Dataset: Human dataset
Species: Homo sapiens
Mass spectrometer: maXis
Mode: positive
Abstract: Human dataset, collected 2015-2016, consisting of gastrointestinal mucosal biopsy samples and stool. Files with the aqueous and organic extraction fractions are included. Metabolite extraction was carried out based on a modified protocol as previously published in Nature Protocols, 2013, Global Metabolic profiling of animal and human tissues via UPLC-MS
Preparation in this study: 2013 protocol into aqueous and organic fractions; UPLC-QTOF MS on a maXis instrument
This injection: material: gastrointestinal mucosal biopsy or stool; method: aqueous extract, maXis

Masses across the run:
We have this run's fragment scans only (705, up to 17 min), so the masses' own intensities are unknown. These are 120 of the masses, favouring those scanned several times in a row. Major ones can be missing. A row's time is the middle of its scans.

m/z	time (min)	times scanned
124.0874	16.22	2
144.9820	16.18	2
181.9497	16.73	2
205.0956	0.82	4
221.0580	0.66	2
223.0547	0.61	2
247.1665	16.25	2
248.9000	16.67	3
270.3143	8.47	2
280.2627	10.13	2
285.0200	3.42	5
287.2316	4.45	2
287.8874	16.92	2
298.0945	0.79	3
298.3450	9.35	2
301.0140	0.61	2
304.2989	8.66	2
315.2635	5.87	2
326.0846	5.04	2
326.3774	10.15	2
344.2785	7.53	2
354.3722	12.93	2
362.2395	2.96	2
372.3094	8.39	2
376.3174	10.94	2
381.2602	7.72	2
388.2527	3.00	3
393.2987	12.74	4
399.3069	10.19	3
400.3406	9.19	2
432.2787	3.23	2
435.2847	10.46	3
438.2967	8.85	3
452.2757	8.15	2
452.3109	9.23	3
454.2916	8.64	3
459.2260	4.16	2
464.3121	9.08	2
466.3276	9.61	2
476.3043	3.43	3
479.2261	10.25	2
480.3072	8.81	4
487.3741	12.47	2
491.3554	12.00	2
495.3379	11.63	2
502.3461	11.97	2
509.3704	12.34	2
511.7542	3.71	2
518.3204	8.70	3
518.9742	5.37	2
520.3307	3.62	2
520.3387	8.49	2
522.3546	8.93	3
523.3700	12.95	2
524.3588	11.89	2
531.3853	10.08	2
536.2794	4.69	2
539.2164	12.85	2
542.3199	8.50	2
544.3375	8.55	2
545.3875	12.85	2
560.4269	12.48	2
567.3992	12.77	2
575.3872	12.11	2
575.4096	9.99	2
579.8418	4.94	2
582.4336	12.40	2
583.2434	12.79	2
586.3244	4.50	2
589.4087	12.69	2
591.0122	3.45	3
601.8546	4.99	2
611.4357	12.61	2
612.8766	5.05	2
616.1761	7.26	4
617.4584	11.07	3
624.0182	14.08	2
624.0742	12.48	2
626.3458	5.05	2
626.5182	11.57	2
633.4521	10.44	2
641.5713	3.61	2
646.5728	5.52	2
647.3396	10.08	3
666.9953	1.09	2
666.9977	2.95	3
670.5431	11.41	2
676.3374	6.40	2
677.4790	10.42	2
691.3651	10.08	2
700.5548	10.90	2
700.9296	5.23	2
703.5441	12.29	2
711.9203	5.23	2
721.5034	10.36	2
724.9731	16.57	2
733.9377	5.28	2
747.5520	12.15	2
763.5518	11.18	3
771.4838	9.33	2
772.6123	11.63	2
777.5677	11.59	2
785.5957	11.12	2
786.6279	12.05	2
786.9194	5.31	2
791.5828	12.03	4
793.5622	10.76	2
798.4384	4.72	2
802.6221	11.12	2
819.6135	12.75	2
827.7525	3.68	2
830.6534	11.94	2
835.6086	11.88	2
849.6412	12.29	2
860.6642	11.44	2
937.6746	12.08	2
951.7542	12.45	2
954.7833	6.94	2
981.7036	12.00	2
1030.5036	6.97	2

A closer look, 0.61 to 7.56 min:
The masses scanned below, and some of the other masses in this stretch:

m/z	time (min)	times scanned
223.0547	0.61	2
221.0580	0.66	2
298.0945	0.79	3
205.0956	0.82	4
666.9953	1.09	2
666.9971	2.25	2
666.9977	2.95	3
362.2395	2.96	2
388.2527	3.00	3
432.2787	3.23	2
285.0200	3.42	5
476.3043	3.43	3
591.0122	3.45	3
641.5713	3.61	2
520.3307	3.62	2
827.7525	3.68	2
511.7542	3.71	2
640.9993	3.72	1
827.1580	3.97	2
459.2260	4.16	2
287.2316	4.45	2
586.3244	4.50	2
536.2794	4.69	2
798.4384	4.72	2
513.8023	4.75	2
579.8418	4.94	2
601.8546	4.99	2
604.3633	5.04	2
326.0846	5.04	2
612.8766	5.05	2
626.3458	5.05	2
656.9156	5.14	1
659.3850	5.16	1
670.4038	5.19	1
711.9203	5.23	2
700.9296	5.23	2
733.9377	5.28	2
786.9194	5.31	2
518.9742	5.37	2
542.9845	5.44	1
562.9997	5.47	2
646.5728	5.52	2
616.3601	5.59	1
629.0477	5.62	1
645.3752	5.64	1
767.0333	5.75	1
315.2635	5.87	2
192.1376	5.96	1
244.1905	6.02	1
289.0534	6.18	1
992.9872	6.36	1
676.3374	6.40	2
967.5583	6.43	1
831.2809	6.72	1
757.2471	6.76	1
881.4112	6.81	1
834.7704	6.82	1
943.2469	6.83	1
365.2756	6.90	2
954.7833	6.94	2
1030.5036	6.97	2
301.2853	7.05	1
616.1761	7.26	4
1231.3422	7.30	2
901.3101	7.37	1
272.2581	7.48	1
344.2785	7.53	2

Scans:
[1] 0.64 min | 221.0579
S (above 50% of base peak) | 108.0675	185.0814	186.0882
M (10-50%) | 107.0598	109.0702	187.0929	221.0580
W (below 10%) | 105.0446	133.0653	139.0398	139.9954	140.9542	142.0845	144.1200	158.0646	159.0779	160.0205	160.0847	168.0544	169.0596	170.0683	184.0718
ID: Fragment formulas: 185.0814 C10H9N4+, 107.0598 C6H7N2+, 105.0446 C6H5N2+. C10H10ClN4+; most likely C10H9ClN4 as [M+H]+. No structure assigned. (p = 0.92).
Possible structures for C10H9ClN4 [M+H]+ (probability): 4-N-(6-chloropyridazin-3-yl)benzene-1,4-diamine, Nc1ccc(Nc2ccc(Cl)nn2)cc1: 0.28; 4-N-(5-chloropyrimidin-2-yl)benzene-1,4-diamine, Nc1ccc(Nc2ncc(Cl)cn2)cc1: 0.04; Nc1ccc(Nc2nccc(Cl)n2)cc1 (in silico): 0.03; none of these: 0.65

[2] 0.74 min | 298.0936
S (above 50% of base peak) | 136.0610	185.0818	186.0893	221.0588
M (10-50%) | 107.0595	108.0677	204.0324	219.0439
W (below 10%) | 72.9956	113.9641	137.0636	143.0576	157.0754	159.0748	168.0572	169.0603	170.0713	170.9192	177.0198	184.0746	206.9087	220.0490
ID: No formula scored well. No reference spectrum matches.

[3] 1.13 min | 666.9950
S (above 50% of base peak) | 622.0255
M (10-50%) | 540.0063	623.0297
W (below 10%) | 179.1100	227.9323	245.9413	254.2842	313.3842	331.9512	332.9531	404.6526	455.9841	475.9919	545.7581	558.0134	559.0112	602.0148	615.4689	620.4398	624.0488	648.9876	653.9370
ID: Tentative formulas, best first: C21H19N2O19S2+ 0.09. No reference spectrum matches.

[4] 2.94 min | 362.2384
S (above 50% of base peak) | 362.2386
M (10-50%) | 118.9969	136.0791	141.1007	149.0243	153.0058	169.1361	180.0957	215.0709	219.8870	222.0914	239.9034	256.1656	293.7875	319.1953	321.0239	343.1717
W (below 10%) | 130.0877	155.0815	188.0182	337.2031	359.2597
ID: Tentative composition C18H33N3NaO3+. This ion alone may not settle the call.

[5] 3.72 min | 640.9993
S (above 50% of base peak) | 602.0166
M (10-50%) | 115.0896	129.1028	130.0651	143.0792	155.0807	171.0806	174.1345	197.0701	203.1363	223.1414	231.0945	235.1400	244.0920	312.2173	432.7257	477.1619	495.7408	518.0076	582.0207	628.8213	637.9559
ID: By mass alone: 130.0651 C9H8N+, 129.1028 C6H13N2O+. Often a marker: 130.0651 (indole methylene); isomers are possible. No formula scored well. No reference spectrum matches.

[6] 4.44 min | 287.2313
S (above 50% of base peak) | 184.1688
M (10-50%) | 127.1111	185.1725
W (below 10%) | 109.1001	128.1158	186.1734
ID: Assigned ions: 184.1688 C11H22NO+, 127.1111 C8H15O+. Likely carboxymethyl-dimethyl-[3-(octanoylamino)propyl]azanium, CCCCCCCC(=O)NCCC[N+](C)(C)CC(=O)[O-] (C15H30N2O3, [M+H]+). (p = 0.82).
Possible structures for C15H30N2O3 [M+H]+ (probability): carboxymethyl-dimethyl-[3-(octanoylamino)propyl]azanium, CCCCCCCC(=O)NCCC[N+](C)(C)CC(=O)[O-]: 0.82; none of these: 0.18

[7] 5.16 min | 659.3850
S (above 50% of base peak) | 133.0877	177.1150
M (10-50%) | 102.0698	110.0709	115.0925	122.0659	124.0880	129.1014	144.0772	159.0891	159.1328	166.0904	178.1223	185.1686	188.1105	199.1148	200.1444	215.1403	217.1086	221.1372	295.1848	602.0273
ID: Tentative composition C32H51N8O7+. The call may need more than this one scan. (p = 0.58).
Possible structures for C32H50N8O7 [M+H]+ (probability): CC(C)CC(NC(=O)C(Cc1cnc[nH]1)NC(=O)C(N)C(C)C)C(=O)N1CCCC1C(=O)N1CCCC1C(=O)N1CCCC1C(=O)O: 0.18; CCC(C)C(NC(=O)C(Cc1cnc[nH]1)NC(=O)C(N)C(C)C)C(=O)N1CCCC1C(=O)N1CCCC1C(=O)N1CCCC1C(=O)O (in silico): 0.03; none of these: 0.79

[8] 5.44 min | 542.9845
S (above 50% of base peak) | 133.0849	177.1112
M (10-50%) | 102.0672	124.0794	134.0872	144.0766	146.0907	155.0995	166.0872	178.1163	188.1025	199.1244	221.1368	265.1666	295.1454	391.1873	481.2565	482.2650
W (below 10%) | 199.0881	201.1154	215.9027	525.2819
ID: By mass alone: 146.0907 C5H12N3O2+. No formula scored well. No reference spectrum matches.

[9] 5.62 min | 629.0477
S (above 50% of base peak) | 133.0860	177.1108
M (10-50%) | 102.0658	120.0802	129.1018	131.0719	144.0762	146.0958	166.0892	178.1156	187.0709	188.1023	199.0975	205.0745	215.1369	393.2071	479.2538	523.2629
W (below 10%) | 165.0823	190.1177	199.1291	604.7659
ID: By mass alone: 146.0958 C10H12N+, 120.0802 C8H10N+. Often a marker: 120.0802 (phenylalanine immonium); isomers are possible. No formula scored well. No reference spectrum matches.

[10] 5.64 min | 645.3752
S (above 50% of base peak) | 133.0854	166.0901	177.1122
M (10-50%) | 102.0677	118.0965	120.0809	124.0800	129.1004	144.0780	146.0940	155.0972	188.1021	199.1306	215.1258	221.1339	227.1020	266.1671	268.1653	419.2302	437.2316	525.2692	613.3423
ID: By mass alone: 120.0809 C8H10N+, 118.0965 C4H12N3O+. Often a marker: 120.0809 (phenylalanine immonium); isomers are possible. No formula scored well. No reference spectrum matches.

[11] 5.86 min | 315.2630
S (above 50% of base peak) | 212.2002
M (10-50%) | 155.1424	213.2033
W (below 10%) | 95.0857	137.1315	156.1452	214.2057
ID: Assigned product ions: 212.2002 C13H26NO+, 155.1424 C10H19O+. [M+H]+ of C17H34N2O3; best candidate, uncertain: 2-[3-(decanoylamino)propyl-dimethylazaniumyl]acetate, CCCCCCCCCC(=O)NCCC[N+](C)(C)CC(=O)[O-]. (p = 0.54).
Possible structures for C17H34N2O3 [M+H]+ (probability): 2-[3-(decanoylamino)propyl-dimethylazaniumyl]acetate, CCCCCCCCCC(=O)NCCC[N+](C)(C)CC(=O)[O-]: 0.54; none of these: 0.46

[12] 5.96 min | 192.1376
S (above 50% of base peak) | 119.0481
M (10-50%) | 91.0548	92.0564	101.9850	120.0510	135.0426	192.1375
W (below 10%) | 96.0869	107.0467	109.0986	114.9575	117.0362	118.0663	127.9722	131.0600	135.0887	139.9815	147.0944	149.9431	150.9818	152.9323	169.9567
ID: Peaks explained: 119.0481 C8H7O+, 91.0548 C7H7+. Ion formula C12H18NO+; adduct and structure open. (p = 1.00) Likely class: Benzene and substituted derivatives.

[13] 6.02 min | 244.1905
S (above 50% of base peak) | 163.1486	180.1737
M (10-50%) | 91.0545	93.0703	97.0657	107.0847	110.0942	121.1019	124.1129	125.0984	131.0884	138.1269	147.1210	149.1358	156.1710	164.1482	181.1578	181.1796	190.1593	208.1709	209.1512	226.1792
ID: Assigned product ions: 181.1578 C12H21O+, 180.1737 C12H22N+, 163.1486 C12H19+. C13H26NO3+; most likely C13H25NO3 as [M+H]+. No structure assigned. (p = 0.98).
Possible structures for C13H25NO3 [M+H]+ (probability): 13-amino-13-oxotridecanoic acid, NC(=O)CCCCCCCCCCCC(=O)O (in silico): 0.10; 13-amino-8-oxotridecanoic acid, NCCCCCC(=O)CCCCCCC(=O)O: 0.03; none of these: 0.87

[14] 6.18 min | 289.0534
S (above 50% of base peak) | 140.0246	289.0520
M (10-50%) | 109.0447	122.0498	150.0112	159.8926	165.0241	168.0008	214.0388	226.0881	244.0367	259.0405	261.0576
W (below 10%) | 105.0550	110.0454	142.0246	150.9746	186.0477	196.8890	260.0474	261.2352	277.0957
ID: Precursor loses CO to 261.0576. Assigned product ions: 168.0008 C8H4ClFN+, 140.0246 C7H7ClN+, 109.0447 C7H6F+. [M+H]+ of C15H10ClFN2O; best candidate, uncertain: Norfludiazepam, O=C1CN=C(c2ccccc2F)c2cc(Cl)ccc2N1.

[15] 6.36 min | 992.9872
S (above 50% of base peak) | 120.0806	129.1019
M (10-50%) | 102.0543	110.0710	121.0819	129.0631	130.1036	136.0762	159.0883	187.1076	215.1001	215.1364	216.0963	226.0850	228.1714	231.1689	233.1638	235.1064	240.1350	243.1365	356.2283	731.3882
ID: By mass alone: 136.0762 C8H10NO+, 120.0806 C8H10N+, 102.0543 C4H8NO2+. Often a marker: 136.0762 (tyrosine immonium), 120.0806 (phenylalanine immonium); isomers are possible. No formula scored well. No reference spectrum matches.

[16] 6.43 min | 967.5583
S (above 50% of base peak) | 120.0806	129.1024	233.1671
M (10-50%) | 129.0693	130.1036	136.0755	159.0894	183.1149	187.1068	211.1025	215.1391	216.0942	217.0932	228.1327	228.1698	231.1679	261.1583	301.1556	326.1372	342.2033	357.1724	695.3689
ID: By mass alone: 129.0693 C10H9+, 120.0806 C8H10N+. Often a marker: 120.0806 (phenylalanine immonium); isomers are possible. No formula scored well. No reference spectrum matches.

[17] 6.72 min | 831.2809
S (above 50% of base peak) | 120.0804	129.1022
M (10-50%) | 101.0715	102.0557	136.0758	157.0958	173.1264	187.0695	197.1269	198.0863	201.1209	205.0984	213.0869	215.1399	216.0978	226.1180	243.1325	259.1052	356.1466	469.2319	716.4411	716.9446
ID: By mass alone: 120.0804 C8H10N+, 102.0557 C4H8NO2+, 101.0715 C4H9N2O+. Often a marker: 120.0804 (phenylalanine immonium); isomers are possible. No formula scored well. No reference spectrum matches.

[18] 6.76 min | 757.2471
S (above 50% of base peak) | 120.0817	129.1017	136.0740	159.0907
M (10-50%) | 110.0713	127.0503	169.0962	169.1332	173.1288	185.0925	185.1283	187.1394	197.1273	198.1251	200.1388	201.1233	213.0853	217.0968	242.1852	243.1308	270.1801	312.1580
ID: By mass alone: 120.0817 C8H10N+. Often a marker: 120.0817 (phenylalanine immonium); isomers are possible. No formula scored well. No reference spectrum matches.

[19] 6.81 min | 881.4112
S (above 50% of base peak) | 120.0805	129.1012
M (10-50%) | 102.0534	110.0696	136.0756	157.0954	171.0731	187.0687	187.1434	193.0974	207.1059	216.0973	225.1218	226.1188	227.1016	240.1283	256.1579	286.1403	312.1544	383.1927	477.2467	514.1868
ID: By mass alone: 120.0805 C8H10N+, 102.0534 C4H8NO2+. Often a marker: 120.0805 (phenylalanine immonium); isomers are possible. No formula scored well. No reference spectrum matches.

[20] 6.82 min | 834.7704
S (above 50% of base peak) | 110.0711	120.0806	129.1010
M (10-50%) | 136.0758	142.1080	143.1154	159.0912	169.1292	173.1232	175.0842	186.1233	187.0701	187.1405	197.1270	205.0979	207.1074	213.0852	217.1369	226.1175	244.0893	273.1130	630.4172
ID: By mass alone: 120.0806 C8H10N+. Often a marker: 120.0806 (phenylalanine immonium); isomers are possible. No formula scored well. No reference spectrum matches.

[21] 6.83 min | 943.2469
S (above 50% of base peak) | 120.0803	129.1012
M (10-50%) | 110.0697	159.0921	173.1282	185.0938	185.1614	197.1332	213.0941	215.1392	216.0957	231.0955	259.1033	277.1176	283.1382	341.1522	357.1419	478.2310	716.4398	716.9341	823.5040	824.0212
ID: By mass alone: 120.0803 C8H10N+. Often a marker: 120.0803 (phenylalanine immonium); isomers are possible. No formula scored well. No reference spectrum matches.

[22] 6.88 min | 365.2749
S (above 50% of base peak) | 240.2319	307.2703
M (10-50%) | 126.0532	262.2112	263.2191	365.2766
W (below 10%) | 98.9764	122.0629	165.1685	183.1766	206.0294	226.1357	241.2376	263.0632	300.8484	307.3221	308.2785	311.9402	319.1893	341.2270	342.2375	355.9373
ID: Fragments: 307.2703 C17H36N2NaO+, 262.2112 C15H29NNaO+, 240.2319 C15H30NO+, 126.0532 C4H9NNaO2+. [M+Na]+ of C19H38N2O3; probably Lauramidopropyl betaine, CCCCCCCCCCCC(=O)NCCC[N+](C)(C)CC(=O)[O-] or a near isomer. (p = 0.90) Likely class: Carboxylic acids and derivatives.

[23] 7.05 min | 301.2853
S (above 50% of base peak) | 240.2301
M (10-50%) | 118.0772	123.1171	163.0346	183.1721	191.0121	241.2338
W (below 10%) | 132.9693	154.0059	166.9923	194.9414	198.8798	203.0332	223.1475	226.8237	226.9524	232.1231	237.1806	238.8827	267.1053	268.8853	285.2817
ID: Fragment formulas: 240.2301 C15H30NO+, 123.1171 C9H15+. Tentative composition C17H37N2O2+. (p = 0.62).
Possible structures for C17H36N2O2 [M+H]+ (probability): lauramidopropyl dimethylamine oxide, CCCCCCCCCCCC(=O)NCCC[N+](C)(C)[O-]: 0.40; N-[3-(1-hydroxyethylamino)propyl]dodecanamide, CCCCCCCCCCCC(=O)NCCCNC(C)O: 0.04; N-[3-(2-hydroxyethylamino)propyl]dodecanamide, CCCCCCCCCCCC(=O)NCCCNCCO: 0.04; none of these: 0.52

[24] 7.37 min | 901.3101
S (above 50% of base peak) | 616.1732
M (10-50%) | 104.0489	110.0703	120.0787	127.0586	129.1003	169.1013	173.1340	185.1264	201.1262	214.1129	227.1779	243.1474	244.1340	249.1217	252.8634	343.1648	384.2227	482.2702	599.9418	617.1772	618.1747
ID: By mass alone: 169.1013 C13H13+, 104.0489 C7H6N+. No formula scored well. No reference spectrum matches.

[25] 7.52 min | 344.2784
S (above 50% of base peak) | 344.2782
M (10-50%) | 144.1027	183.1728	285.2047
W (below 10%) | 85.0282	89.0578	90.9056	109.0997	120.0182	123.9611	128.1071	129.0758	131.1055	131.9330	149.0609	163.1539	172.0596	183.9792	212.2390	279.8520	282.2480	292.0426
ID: Peaks explained: 285.2047 C16H29O4+, 183.1728 C12H23O+, 144.1027 C7H14NO2+. Ion formula C19H38NO4+; adduct and structure open. (p = 0.98) Likely class: Fatty Acyls.

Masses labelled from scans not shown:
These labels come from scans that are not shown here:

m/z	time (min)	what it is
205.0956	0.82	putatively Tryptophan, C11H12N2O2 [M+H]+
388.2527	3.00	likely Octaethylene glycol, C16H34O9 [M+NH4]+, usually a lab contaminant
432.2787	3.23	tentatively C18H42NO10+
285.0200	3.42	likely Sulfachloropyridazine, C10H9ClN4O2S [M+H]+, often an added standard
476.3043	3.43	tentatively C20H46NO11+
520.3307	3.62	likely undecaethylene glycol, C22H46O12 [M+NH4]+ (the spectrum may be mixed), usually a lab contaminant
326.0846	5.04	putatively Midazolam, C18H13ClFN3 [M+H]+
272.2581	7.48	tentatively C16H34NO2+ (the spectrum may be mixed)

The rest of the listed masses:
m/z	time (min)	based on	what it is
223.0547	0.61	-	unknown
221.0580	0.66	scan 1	probably C10H9ClN4 [M+H]+
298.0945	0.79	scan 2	unknown
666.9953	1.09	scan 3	unknown
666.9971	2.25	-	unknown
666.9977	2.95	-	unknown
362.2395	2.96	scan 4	tentatively C18H33N3NaO3+
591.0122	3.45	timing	probably [2M+Na]+ of the molecule that gives 285.0200 (likely Sulfachloropyridazine), often an added standard
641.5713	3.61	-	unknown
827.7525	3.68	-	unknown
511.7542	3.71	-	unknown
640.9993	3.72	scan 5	unknown
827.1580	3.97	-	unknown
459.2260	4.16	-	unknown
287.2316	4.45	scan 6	likely carboxymethyl-dimethyl-[3-(octanoylamino)propyl]azanium, C15H30N2O3 [M+H]+, usually a lab contaminant
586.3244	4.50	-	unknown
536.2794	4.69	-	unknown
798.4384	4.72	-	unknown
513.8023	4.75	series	likely a PEG-type polymer or detergent, in a series with steps of C2H4O
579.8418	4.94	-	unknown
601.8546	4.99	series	likely a PEG-type polymer or detergent, in a series with steps of C2H4O
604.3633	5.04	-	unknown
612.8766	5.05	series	likely a PEG-type polymer or detergent, in a series with steps of C2H4O
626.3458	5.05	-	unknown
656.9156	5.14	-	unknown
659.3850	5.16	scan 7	tentatively C32H51N8O7+
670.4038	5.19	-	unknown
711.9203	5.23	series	likely a PEG-type polymer or detergent, in a series with steps of C2H4O
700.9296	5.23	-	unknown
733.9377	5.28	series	likely a PEG-type polymer or detergent, in a series with steps of C2H4O
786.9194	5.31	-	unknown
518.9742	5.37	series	likely a PEG-type polymer or detergent, in a series with steps of C2H4O
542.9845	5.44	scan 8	unknown
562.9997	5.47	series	likely a PEG-type polymer or detergent, in a series with steps of C2H4O
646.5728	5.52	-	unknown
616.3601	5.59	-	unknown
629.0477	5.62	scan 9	unknown
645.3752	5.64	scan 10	unknown
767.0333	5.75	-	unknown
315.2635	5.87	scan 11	tentatively 2-[3-(decanoylamino)propyl-dimethylazaniumyl]acetate, C17H34N2O3 [M+H]+, usually a lab contaminant
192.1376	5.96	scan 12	C12H18NO+
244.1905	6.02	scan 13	probably C13H25NO3 [M+H]+
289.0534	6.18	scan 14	tentatively Norfludiazepam, C15H10ClFN2O [M+H]+
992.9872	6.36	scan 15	unknown
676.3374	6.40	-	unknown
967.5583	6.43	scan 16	unknown
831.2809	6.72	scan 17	unknown
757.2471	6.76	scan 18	unknown
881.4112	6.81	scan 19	unknown
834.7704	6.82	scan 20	unknown
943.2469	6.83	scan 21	unknown
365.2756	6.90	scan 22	likely Lauramidopropyl betaine or an isomer, C19H38N2O3 [M+Na]+, usually a lab contaminant
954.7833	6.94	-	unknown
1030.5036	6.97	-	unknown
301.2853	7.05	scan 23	tentatively C17H37N2O2+
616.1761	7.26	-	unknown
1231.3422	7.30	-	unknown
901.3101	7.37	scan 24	unknown
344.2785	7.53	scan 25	C19H38NO4+

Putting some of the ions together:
- At 3.42 min, 2 masses probably come from one molecule, likely Sulfachloropyridazine (C10H9ClN4O2S), often an added standard: 285.0200 [M+H]+ and 591.0122 [2M+Na]+.